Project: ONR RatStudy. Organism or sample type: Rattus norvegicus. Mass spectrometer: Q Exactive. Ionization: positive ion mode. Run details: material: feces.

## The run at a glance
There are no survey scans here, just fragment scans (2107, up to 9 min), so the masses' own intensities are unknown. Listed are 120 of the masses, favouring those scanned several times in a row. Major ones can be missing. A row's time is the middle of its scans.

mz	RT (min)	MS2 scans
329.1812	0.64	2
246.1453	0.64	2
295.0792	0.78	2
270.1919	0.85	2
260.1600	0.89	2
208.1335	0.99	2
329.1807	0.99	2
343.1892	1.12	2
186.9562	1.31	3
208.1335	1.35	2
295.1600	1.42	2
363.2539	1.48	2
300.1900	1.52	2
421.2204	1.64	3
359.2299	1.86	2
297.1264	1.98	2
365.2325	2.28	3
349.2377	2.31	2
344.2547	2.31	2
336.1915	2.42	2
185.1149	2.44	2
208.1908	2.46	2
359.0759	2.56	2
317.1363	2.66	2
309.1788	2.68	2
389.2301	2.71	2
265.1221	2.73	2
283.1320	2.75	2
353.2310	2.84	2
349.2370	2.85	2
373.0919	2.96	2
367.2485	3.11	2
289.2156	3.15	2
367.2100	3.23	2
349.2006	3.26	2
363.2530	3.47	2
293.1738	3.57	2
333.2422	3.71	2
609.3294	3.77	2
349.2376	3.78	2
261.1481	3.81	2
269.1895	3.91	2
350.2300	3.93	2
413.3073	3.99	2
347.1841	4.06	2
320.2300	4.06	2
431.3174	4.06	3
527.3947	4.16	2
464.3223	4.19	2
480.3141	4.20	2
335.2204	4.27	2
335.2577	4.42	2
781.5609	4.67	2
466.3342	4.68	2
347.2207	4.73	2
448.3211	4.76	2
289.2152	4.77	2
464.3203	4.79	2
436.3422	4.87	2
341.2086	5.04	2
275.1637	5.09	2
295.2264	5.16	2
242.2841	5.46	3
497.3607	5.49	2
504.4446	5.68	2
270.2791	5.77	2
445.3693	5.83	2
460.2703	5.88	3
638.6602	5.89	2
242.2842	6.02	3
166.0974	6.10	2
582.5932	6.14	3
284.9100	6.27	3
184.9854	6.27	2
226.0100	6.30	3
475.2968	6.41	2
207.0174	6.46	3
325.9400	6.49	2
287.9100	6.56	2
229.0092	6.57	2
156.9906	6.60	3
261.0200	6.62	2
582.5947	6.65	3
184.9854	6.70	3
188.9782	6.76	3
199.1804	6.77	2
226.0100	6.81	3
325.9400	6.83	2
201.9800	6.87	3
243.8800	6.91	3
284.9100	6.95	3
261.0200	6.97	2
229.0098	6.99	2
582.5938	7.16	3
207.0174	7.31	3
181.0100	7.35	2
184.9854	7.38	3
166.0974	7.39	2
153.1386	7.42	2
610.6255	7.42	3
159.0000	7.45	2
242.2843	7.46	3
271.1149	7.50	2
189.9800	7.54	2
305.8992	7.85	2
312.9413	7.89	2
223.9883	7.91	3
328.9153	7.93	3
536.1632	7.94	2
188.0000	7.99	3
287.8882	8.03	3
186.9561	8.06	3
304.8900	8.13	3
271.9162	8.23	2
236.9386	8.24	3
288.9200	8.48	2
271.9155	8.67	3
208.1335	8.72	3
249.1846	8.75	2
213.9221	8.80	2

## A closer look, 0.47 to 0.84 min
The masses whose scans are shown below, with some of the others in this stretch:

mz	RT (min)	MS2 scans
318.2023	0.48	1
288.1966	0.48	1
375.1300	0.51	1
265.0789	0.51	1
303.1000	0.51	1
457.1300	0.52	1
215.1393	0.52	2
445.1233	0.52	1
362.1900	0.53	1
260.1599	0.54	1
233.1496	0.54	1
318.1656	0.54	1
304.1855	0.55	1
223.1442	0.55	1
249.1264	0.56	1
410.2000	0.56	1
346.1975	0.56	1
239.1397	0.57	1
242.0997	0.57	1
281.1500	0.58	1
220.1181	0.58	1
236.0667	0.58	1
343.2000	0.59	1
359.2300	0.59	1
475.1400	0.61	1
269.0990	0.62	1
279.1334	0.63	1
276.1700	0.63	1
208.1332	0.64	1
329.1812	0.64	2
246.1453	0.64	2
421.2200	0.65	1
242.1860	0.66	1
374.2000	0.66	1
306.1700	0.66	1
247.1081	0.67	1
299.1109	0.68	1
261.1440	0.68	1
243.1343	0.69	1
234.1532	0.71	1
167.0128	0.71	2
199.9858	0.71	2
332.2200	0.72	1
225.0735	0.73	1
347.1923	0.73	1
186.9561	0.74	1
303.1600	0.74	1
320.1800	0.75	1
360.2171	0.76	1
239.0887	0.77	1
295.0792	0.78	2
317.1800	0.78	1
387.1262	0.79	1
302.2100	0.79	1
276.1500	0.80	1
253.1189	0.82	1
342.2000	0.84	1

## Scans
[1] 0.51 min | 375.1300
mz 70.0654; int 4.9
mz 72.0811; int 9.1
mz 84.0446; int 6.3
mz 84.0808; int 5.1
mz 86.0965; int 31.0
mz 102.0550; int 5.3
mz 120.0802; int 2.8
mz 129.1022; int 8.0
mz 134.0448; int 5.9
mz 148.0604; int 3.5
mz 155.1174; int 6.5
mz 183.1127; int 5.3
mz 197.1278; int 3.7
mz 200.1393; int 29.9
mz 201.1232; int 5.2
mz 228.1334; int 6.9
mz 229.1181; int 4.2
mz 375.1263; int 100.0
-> Formula candidates: C17H19N4O6+, score 0.26. Small ions: 120.0802 C8H10N+, 102.0550 C4H8NO2+, 86.0965 C5H12N+, 84.0808 C5H10N+, 84.0446 C4H6NO+, 72.0811 C4H10N+, 70.0654 C4H8N+. Often a marker: 86.0965 (leucine or isoleucine immonium), 84.0808 (lysine or pipecolate immonium), 84.0446 (glutamate or glutamine fragment); isomers are possible.

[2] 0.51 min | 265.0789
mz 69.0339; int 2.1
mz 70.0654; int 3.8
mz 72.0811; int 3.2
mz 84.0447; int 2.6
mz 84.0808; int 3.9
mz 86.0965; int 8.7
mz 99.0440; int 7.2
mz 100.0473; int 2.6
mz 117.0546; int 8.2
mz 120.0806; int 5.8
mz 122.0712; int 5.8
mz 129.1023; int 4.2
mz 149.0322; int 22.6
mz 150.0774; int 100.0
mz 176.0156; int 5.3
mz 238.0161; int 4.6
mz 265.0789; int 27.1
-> Tentatively Thymidine, Cc1cn(C2CC(O)C(CO)O2)c(=O)[nH]c1=O (C10H14N2O5, [M+Na]+). Likely class: Pyrimidine nucleosides.
Fragment ions:
  86.0965: C5H12N+
  99.0440: C5H7O2+
  117.0546: C5H9O3+
  120.0806: C8H10N+
  129.1023: C6H13N2O+
  149.0322: C5H6N2NaO2+
  265.0789: C10H14N2NaO5+ precursor
Chance of each structure for C10H14N2O5 [M+Na]+:
  Thymidine, Cc1cn(C2CC(O)C(CO)O2)c(=O)[nH]c1=O (68%)
  CC=C1C(=O)NC(=O)N1C1CC(O)C(CO)O1 (4%)
  CC(=O)C1=NC(=O)N(C2CC(O)C(CO)O2)C1 (4%)
  other (24%)

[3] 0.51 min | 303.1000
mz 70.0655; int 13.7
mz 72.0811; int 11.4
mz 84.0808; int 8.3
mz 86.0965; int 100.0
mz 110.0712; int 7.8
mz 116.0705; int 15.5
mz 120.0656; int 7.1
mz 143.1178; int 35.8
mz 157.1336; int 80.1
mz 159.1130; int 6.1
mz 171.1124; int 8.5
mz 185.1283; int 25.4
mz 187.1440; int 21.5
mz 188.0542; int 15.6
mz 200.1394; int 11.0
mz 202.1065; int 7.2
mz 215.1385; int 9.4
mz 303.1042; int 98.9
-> Formula candidates: C12H19N2O5S+, score 0.19. Small ions: 120.0656 C4H10NO3+, 116.0705 C5H10NO2+, 86.0965 C5H12N+, 84.0808 C5H10N+, 72.0811 C4H10N+, 70.0655 C4H8N+. Often a marker: 86.0965 (leucine or isoleucine immonium); isomers are possible.

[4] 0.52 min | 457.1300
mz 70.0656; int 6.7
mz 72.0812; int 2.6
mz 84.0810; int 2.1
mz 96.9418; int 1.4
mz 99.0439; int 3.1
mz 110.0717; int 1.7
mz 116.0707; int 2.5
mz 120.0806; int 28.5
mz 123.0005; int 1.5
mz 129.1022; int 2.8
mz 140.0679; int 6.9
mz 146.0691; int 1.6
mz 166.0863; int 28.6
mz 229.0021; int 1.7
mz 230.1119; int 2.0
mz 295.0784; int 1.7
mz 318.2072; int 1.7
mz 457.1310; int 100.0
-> Small ions: 120.0806 C8H10N+, 116.0707 C5H10NO2+, 84.0810 C5H10N+, 72.0812 C4H10N+, 70.0656 C4H8N+. Often a marker: 120.0806 (phenylalanine immonium), 70.0656 (proline immonium); isomers are possible.

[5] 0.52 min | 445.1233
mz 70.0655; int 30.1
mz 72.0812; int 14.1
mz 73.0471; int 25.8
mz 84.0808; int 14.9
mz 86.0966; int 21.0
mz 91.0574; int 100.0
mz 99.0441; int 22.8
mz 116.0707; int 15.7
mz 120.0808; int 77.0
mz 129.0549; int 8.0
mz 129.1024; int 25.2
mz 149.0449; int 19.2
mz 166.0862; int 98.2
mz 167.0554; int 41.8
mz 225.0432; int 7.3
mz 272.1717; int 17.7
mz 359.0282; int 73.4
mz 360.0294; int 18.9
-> Reads as metal adduct ion. This scan alone may not settle the call.

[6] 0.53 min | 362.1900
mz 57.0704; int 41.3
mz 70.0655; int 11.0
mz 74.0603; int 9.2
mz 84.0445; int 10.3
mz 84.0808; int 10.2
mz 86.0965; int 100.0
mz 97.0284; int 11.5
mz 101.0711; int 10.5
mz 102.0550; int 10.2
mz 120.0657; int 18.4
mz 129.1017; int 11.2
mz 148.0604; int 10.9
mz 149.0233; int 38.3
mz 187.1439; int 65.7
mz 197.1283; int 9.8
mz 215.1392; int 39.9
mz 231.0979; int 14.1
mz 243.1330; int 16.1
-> Ion C15H28N3O7+, likely [M+H]+ of C15H27N3O7; structure open.
Fragment ions:
  57.0704: C4H9+
  70.0655: C4H8N+
  74.0603: C3H8NO+
  84.0445: C4H6NO+
  84.0808: C5H10N+
  86.0965: C5H12N+
  97.0284: C5H5O2+
  101.0711: C4H9N2O+
  102.0550: C4H8NO2+
  120.0657: C4H10NO3+
  129.1017: C6H13N2O+
  148.0604: C5H10NO4+
  149.0233: C8H5O3+
  187.1439: C9H19N2O2+
  197.1283: C10H17N2O2+
  215.1392: C10H19N2O3+
  231.0979: C9H15N2O5+
  243.1330: C11H19N2O4+
Chance of each structure for C15H27N3O7 [M+H]+:
  Leu-Glu-Thr, CC(C)CC(N)C(=O)NC(CCC(=O)O)C(=O)NC(C(=O)O)C(C)O (9%)
  Ile-Glu-Thr, CCC(C)C(N)C(=O)NC(CCC(=O)O)C(=O)NC(C(=O)O)C(C)O (5%)
  Leu-Thr-Glu, CC(C)CC(N)C(=O)NC(C(=O)NC(CCC(=O)O)C(=O)O)C(C)O (4%)
  other (82%)

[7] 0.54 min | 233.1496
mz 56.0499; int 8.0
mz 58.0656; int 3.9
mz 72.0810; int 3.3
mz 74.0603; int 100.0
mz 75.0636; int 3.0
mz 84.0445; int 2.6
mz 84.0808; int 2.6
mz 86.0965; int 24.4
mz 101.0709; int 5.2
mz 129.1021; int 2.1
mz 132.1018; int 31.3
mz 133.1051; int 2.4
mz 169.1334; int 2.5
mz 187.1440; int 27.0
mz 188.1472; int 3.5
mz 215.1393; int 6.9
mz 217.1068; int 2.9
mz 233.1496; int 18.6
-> Ion C10H21N2O4+, likely [M+H]+ of C10H20N2O4; structure open. Likely class: Carboxylic acids and derivatives.
Fragment ions:
  56.0499: C3H6N+
  74.0603: C3H8NO+
  86.0965: C5H12N+
  101.0709: C4H9N2O+
  132.1018: C6H14NO2+
  187.1440: C9H19N2O2+
  215.1393: C10H19N2O3+
  233.1496: C10H21N2O4+ precursor

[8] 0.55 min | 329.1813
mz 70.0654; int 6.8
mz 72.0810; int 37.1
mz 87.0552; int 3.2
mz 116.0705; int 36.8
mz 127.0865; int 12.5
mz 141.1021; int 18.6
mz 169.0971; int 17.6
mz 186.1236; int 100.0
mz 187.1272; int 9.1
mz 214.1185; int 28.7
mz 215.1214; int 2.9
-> Tentatively Asn-Val-Pro, CC(C)C(NC(=O)C(N)CC(N)=O)C(=O)N1CCCC1C(=O)O or a related isomer (C14H24N4O5, [M+H]+). Likely class: Carboxylic acids and derivatives.
Fragment ions:
  70.0654: C4H8N+
  72.0810: C4H10N+
  116.0705: C5H10NO2+
  127.0865: C6H11N2O+
  141.1021: C7H13N2O+
  169.0971: C8H13N2O2+
  186.1236: C8H16N3O2+
  214.1185: C9H16N3O3+

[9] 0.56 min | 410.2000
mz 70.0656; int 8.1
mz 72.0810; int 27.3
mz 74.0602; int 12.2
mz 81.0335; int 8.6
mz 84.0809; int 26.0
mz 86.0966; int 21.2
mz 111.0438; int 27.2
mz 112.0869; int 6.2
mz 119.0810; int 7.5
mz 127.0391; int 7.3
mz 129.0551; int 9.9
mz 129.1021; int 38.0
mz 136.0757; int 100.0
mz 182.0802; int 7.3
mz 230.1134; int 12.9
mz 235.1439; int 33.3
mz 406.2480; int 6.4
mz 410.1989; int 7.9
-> Ion C16H29N5NaO6+, likely [M+Na]+ of C16H29N5O6; structure open. Likely class: Polypeptides. Another ion of the same compound would help confirm this.
Fragment ions:
  70.0656: C4H8N+
  72.0810: C4H10N+
  74.0602: C3H8NO+
  81.0335: C5H5O+
  84.0809: C5H10N+
  86.0966: C5H12N+
  111.0438: C6H7O2+
  112.0869: C5H10N3+
  119.0810: C4H11N2O2+
  127.0391: C6H7O3+
  129.0551: C6H9O3+
  129.1021: C6H13N2O+
  136.0757: C8H10NO+
  182.0802: C9H12NO3+
  235.1439: C13H19N2O2+
  410.1989: C16H29N5NaO6+ precursor

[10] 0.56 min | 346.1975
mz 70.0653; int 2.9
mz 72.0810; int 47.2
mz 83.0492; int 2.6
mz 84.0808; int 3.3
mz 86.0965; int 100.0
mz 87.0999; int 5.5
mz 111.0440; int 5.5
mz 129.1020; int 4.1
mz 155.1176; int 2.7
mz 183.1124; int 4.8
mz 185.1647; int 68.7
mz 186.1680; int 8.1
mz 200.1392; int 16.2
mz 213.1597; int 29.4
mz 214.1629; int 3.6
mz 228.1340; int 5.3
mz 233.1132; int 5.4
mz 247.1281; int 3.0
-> Ion C15H28N3O6+, likely [M+H]+ of C15H27N3O6; structure open. Likely class: Polypeptides.
Fragment ions:
  72.0810: C4H10N+
  86.0965: C5H12N+
  111.0440: C6H7O2+
  129.1020: C6H13N2O+
  183.1124: C9H15N2O2+
  185.1647: C10H21N2O+
  200.1392: C9H18N3O2+
  213.1597: C11H21N2O2+
  228.1340: C10H18N3O3+
  233.1132: C9H17N2O5+
Chance of each structure for C15H27N3O6 [M+H]+:
  Val-Leu-Asp, CC(C)CC(NC(=O)C(N)C(C)C)C(=O)NC(CC(=O)O)C(=O)O (11%)
  Val-Ile-Asp, CCC(C)C(NC(=O)C(N)C(C)C)C(=O)NC(CC(=O)O)C(=O)O (5%)
  Leu-Val-Asp, CC(C)CC(N)C(=O)NC(C(=O)NC(CC(=O)O)C(=O)O)C(C)C (3%)
  other (81%)

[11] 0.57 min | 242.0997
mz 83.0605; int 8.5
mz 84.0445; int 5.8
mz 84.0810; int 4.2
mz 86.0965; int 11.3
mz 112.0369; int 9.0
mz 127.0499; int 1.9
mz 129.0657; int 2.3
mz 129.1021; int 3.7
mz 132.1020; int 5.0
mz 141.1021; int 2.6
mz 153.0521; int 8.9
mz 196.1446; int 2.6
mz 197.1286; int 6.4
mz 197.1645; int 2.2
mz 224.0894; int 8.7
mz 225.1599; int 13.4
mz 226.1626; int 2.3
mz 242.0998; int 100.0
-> Composition C9H17NNaO5+; not identified further.
Fragment ions:
  84.0445: C4H6NO+
  84.0810: C5H10N+
  86.0965: C5H12N+
  112.0369: C3H7NNaO2+
  132.1020: C6H14NO2+
  153.0521: C6H10NaO3+
  224.0894: C9H15NNaO4+
  242.0998: C9H17NNaO5+ precursor

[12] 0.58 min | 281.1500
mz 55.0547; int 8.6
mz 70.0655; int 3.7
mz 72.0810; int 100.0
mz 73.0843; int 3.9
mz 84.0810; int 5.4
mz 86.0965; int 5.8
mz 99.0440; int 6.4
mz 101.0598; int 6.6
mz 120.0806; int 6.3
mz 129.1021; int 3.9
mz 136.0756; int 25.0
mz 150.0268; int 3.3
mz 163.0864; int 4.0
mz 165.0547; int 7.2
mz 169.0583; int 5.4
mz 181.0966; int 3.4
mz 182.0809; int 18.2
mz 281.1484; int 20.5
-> Tentatively Val-Tyr, CC(C)C(N)C(=O)NC(Cc1ccc(O)cc1)C(=O)O or a related isomer (C14H20N2O4, [M+H]+). Likely class: Carboxylic acids and derivatives.
Fragment ions:
  55.0547: C4H7+
  72.0810: C4H10N+
  84.0810: C5H10N+
  86.0965: C5H12N+
  99.0440: C5H7O2+
  101.0598: C5H9O2+
  120.0806: C8H10N+
  136.0756: C8H10NO+
  163.0864: C9H11N2O+
  165.0547: C9H9O3+
  182.0809: C9H12NO3+
  281.1484: C14H21N2O4+ precursor

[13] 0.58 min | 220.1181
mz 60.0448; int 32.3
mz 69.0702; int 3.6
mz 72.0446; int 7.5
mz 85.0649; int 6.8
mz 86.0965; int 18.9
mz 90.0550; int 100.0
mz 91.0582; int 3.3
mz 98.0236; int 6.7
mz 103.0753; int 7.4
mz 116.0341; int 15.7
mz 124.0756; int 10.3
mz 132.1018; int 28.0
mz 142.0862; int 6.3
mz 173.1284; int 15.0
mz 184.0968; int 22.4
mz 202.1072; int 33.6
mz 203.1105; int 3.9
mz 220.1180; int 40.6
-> C9H17NO5, [M+H]+: pantothenic acid or an isomer (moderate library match). CC(C)(CO)C(O)C(=O)NCCC(=O)O. Class: Organooxygen compounds.
Fragment ions:
  69.0702: C5H9+
  72.0446: C3H6NO+
  85.0649: C5H9O+
  86.0965: C5H12N+
  90.0550: C3H8NO2+
  98.0236: C4H4NO2+
  103.0753: C5H11O2+
  116.0341: C4H6NO3+
  124.0756: C7H10NO+
  142.0862: C7H12NO2+
  184.0968: C9H14NO3+
  202.1072: C9H16NO4+
  220.1180: C9H18NO5+ precursor

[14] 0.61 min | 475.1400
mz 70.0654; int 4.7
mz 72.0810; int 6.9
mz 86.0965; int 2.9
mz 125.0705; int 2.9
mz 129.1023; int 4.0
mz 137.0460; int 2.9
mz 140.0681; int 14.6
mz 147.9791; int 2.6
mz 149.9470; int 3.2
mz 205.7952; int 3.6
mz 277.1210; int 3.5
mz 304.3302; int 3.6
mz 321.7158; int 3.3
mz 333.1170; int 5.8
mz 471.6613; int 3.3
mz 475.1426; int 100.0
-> Small ions: 86.0965 C5H12N+, 72.0810 C4H10N+, 70.0654 C4H8N+. Often a marker: 86.0965 (leucine or isoleucine immonium), 70.0654 (proline immonium); isomers are possible.

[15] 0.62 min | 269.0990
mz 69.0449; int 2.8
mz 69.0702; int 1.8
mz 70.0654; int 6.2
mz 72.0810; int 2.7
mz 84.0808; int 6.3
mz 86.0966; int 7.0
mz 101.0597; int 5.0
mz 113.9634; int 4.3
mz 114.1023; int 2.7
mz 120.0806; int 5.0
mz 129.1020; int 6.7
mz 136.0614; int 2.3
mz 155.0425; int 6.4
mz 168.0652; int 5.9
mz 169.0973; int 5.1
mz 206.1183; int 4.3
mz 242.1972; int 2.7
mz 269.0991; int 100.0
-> Small ions: 120.0806 C8H10N+, 84.0808 C5H10N+, 69.0702 C5H9+, 69.0449 C3H5N2+. Often a marker: 120.0806 (phenylalanine immonium), 84.0808 (lysine or pipecolate immonium); isomers are possible.

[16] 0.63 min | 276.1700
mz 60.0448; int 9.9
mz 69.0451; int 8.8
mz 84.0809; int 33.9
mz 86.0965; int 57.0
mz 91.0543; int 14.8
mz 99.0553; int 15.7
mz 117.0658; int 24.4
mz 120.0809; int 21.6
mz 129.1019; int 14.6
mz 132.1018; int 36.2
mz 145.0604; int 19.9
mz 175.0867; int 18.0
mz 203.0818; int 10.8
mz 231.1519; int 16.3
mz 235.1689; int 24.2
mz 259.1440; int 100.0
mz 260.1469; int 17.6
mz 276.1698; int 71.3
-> Best ion formula, uncertain: C15H22N3O2+. This scan alone may not settle the call.
Fragment ions:
  60.0448: C2H6NO+
  69.0451: C3H5N2+
  84.0809: C5H10N+
  86.0965: C5H12N+
  91.0543: C7H7+
  99.0553: C4H7N2O+
  117.0658: C4H9N2O2+
  120.0809: C8H10N+
  129.1019: C6H13N2O+
  132.1018: C6H14NO2+
  175.0867: C10H11N2O+
  203.0818: C11H11N2O2+
  235.1689: C13H21N3O+•
  259.1440: C15H19N2O2+
  276.1698: C15H22N3O2+ precursor

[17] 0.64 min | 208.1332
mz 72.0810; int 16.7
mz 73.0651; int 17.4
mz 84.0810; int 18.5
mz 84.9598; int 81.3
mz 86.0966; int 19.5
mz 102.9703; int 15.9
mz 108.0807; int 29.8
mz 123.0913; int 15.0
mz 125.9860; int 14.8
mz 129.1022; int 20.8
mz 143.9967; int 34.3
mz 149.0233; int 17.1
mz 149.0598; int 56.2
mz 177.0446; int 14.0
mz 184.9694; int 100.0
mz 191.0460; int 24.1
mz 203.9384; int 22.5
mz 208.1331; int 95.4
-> Best ion formula, uncertain: C12H18NO2+. This spectrum alone may not be enough to confirm it. Some main peaks are unassigned, so the spectrum may be mixed.

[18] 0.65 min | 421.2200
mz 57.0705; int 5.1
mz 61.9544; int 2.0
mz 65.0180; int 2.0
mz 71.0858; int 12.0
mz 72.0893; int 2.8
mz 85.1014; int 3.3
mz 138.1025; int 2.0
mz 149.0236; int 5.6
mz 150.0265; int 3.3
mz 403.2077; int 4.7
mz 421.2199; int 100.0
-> Best ion formula, uncertain: C21H34NaO7+. This scan alone may not settle the call.
Fragment ions:
  57.0705: C4H9+
  71.0858: C5H11+
  85.1014: C6H13+
  149.0236: C8H5O3+
  403.2077: C21H32NaO6+
  421.2199: C21H34NaO7+ precursor

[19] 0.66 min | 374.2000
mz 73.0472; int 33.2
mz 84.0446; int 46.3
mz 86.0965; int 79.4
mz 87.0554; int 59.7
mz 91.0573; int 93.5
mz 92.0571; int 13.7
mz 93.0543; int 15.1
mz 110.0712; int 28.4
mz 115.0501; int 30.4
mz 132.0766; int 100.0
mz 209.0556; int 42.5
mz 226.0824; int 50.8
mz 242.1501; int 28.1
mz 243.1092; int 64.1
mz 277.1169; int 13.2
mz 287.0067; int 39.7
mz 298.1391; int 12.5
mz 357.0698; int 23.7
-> Best ion formula, uncertain: C15H28N5O6+. This scan alone may not settle the call.
Fragment ions:
  84.0446: C4H6NO+
  86.0965: C5H12N+
  87.0554: C3H7N2O+
  93.0543: C3H9O3+
  110.0712: C5H8N3+
  115.0501: C4H7N2O2+
  132.0766: C4H10N3O2+
  226.0824: C9H12N3O4+
  242.1501: C11H20N3O3+
  243.1092: C9H15N4O4+
  298.1391: C13H20N3O5+
Chance of each structure for C15H27N5O6 [M+H]+:
  Asn-Gln-Ile, CCC(C)C(NC(=O)C(CCC(N)=O)NC(=O)C(N)CC(N)=O)C(=O)O (11%)
  Asn-Gln-Leu, CC(C)CC(NC(=O)C(CCC(N)=O)NC(=O)C(N)CC(N)=O)C(=O)O (6%)
  other (83%)

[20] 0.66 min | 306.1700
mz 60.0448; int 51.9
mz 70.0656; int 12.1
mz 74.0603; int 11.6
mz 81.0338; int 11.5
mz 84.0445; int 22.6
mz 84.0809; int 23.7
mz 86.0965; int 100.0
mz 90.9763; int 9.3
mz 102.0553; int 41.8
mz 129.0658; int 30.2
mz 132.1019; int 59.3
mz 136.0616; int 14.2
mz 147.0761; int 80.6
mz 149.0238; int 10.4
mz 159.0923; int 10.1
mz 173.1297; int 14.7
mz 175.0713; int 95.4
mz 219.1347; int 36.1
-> Small ions: 102.0553 C4H8NO2+, 86.0965 C5H12N+, 84.0809 C5H10N+, 84.0445 C4H6NO+, 74.0603 C3H8NO+, 70.0656 C4H8N+, 60.0448 C2H6NO+. Often a marker: 86.0965 (leucine or isoleucine immonium), 84.0809 (lysine or pipecolate immonium), 84.0445 (glutamate or glutamine fragment); isomers are possible.

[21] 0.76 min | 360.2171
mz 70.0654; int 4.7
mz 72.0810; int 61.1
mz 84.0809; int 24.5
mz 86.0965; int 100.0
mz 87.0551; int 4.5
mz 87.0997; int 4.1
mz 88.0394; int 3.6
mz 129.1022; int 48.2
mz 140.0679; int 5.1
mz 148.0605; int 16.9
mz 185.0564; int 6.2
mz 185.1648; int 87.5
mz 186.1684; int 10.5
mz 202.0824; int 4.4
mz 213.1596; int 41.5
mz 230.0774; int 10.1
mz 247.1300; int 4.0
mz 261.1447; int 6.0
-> Small ions: 86.0965 C5H12N+, 84.0809 C5H10N+, 72.0810 C4H10N+. Often a marker: 84.0809 (lysine or pipecolate immonium); isomers are possible.

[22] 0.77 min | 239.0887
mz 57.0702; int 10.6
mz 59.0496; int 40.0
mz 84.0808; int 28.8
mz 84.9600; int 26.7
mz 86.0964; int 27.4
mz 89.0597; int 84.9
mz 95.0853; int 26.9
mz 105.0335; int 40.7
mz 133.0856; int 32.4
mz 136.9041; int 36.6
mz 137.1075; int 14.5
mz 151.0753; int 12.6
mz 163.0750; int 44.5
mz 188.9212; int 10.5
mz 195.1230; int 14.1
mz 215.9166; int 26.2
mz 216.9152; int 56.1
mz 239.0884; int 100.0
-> Small ions: 95.0853 C7H11+, 89.0597 C4H9O2+, 86.0964 C5H12N+, 84.0808 C5H10N+, 59.0496 C3H7O+, 57.0702 C4H9+. Often a marker: 89.0597 (polyethylene glycol unit), 86.0964 (leucine or isoleucine immonium), 84.0808 (lysine or pipecolate immonium); isomers are possible.

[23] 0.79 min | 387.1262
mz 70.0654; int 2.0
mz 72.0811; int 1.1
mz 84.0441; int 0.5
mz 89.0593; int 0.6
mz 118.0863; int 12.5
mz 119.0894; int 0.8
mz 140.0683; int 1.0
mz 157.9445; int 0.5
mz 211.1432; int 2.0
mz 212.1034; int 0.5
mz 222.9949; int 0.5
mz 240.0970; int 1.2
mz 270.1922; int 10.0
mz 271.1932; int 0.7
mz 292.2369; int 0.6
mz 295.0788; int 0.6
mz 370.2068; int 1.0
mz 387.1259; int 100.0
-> Small ions: 118.0863 C5H12NO2+, 72.0811 C4H10N+, 70.0654 C4H8N+. Often a marker: 70.0654 (proline immonium); isomers are possible.

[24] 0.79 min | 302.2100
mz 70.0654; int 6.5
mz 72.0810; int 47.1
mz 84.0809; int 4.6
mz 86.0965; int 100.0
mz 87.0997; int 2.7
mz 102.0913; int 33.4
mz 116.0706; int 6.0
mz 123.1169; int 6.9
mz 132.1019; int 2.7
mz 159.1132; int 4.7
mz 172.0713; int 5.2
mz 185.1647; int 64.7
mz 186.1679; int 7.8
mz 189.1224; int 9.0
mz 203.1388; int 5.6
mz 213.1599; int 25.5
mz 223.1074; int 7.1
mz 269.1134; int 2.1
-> Best ion formula, uncertain: C14H28N3O4+.
Fragment ions:
  70.0654: C4H8N+
  72.0810: C4H10N+
  84.0809: C5H10N+
  86.0965: C5H12N+
  102.0913: C5H12NO+
  116.0706: C5H10NO2+
  123.1169: C9H15+
  159.1132: C7H15N2O2+
  172.0713: C6H10N3O3+
  185.1647: C10H21N2O+
  189.1224: C8H17N2O3+
  203.1388: C9H19N2O3+
  213.1599: C11H21N2O2+
Chance of each structure for C14H27N3O4 [M+H]+:
  Leu-Val-Ala, CC(C)CC(N)C(=O)NC(C(=O)NC(C)C(=O)O)C(C)C (9%)
  Leu-Ala-Val, CC(C)CC(N)C(=O)NC(C)C(=O)NC(C(=O)O)C(C)C (8%)
  Ile-Val-Ala, CCC(C)C(N)C(=O)NC(C(=O)NC(C)C(=O)O)C(C)C (6%)
  Val-Leu-Ala, CC(C)CC(NC(=O)C(N)C(C)C)C(=O)NC(C)C(=O)O (6%)
  Val-Ile-Ala, CCC(C)C(NC(=O)C(N)C(C)C)C(=O)NC(C)C(=O)O (6%)
  other (65%)

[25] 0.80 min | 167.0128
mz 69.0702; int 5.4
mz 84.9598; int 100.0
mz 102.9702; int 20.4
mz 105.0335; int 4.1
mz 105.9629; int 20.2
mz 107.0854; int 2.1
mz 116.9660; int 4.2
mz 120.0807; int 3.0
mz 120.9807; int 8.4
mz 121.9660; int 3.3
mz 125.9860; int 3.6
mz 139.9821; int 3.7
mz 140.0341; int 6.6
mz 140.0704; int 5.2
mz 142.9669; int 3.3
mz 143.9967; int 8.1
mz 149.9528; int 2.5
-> Reads as inorganic or metal-containing ion.

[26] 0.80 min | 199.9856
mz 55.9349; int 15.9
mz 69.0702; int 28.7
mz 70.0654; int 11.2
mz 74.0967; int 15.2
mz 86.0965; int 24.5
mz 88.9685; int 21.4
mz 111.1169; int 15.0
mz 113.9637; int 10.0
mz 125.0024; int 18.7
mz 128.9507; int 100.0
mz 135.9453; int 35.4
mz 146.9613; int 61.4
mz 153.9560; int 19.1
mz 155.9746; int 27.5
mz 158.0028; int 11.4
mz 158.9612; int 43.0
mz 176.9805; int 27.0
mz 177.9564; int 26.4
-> Reads as inorganic or metal-containing ion.

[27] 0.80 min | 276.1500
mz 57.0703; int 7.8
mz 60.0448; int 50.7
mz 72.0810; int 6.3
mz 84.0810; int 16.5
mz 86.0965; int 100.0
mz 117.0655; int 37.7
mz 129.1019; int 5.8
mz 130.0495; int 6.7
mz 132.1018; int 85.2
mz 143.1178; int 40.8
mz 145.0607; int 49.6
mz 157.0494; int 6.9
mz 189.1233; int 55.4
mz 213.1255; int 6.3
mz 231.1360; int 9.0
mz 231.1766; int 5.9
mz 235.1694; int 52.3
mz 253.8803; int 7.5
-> Small ions: 117.0655 C4H9N2O2+, 86.0965 C5H12N+, 84.0810 C5H10N+, 72.0810 C4H10N+, 60.0448 C2H6NO+, 57.0703 C4H9+. Often a marker: 86.0965 (leucine or isoleucine immonium), 84.0810 (lysine or pipecolate immonium); isomers are possible.

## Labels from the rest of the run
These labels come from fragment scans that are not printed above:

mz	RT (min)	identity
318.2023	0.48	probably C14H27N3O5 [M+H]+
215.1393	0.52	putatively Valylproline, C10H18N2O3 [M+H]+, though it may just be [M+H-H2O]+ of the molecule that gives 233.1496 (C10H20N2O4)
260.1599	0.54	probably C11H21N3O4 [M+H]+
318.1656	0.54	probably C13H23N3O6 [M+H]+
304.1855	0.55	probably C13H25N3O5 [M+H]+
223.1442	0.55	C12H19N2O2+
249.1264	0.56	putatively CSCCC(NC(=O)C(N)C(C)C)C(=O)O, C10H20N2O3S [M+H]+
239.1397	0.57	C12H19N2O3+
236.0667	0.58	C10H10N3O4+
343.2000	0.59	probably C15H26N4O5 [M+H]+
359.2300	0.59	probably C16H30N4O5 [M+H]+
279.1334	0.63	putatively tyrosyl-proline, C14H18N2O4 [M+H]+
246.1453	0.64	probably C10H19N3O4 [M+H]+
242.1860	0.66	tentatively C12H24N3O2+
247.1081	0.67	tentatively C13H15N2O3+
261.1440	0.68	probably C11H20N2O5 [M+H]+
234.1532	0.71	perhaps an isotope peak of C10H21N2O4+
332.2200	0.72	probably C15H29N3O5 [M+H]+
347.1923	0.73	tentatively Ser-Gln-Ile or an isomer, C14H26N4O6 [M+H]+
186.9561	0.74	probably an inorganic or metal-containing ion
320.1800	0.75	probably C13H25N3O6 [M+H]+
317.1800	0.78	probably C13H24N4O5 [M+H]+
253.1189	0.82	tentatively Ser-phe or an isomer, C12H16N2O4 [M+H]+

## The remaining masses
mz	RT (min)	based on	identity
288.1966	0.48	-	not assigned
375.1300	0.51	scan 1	not assigned
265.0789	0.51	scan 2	tentatively Thymidine, C10H14N2O5 [M+Na]+
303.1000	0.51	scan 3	not assigned
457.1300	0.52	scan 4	not assigned
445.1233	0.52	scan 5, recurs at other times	probably a metal adduct ion (perhaps background, or a peak's tail)
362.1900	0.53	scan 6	probably C15H27N3O7 [M+H]+
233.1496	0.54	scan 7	probably C10H20N2O4 [M+H]+
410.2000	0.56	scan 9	probably C16H29N5O6 [M+Na]+
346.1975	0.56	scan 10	probably C15H27N3O6 [M+H]+
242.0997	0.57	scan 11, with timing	probably [M+Na]+ of the molecule that gives 220.1181 (tentatively pantothenic acid or an isomer)
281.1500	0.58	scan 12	tentatively Val-Tyr or an isomer, C14H20N2O4 [M+H]+
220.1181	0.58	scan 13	tentatively pantothenic acid or an isomer, C9H17NO5 [M+H]+
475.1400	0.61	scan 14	not assigned
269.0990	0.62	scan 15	not assigned
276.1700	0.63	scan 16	tentatively C15H22N3O2+
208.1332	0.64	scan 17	tentatively C12H18NO2+ (the spectrum may be mixed)
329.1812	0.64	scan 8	tentatively Asn-Val-Pro or an isomer, C14H24N4O5 [M+H]+
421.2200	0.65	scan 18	tentatively C21H34NaO7+
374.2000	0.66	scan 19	tentatively C15H28N5O6+
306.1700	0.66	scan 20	not assigned
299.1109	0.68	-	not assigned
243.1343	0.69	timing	probably [M+H-H2O]+ of the molecule that gives 261.1440 (C11H20N2O5)
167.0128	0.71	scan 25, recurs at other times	probably an inorganic or metal-containing ion (perhaps background, or a peak's tail)
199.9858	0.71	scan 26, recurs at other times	probably an inorganic or metal-containing ion (perhaps background, or a peak's tail)
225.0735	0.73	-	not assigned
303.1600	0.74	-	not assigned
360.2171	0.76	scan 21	not assigned
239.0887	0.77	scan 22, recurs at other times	not assigned (perhaps background, or a peak's tail)
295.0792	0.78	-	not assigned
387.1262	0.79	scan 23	not assigned
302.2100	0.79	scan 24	tentatively C14H28N3O4+
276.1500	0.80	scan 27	not assigned
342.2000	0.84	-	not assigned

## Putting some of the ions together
- At 0.58 min, 2 masses probably come from one molecule, tentatively pantothenic acid or an isomer (C9H17NO5): 220.1181 [M+H]+ and 242.0997 [M+Na]+.
- At 0.68 min, 2 masses probably come from one molecule, C11H20N2O5: 261.1440 [M+H]+ and 243.1343 [M+H-H2O]+.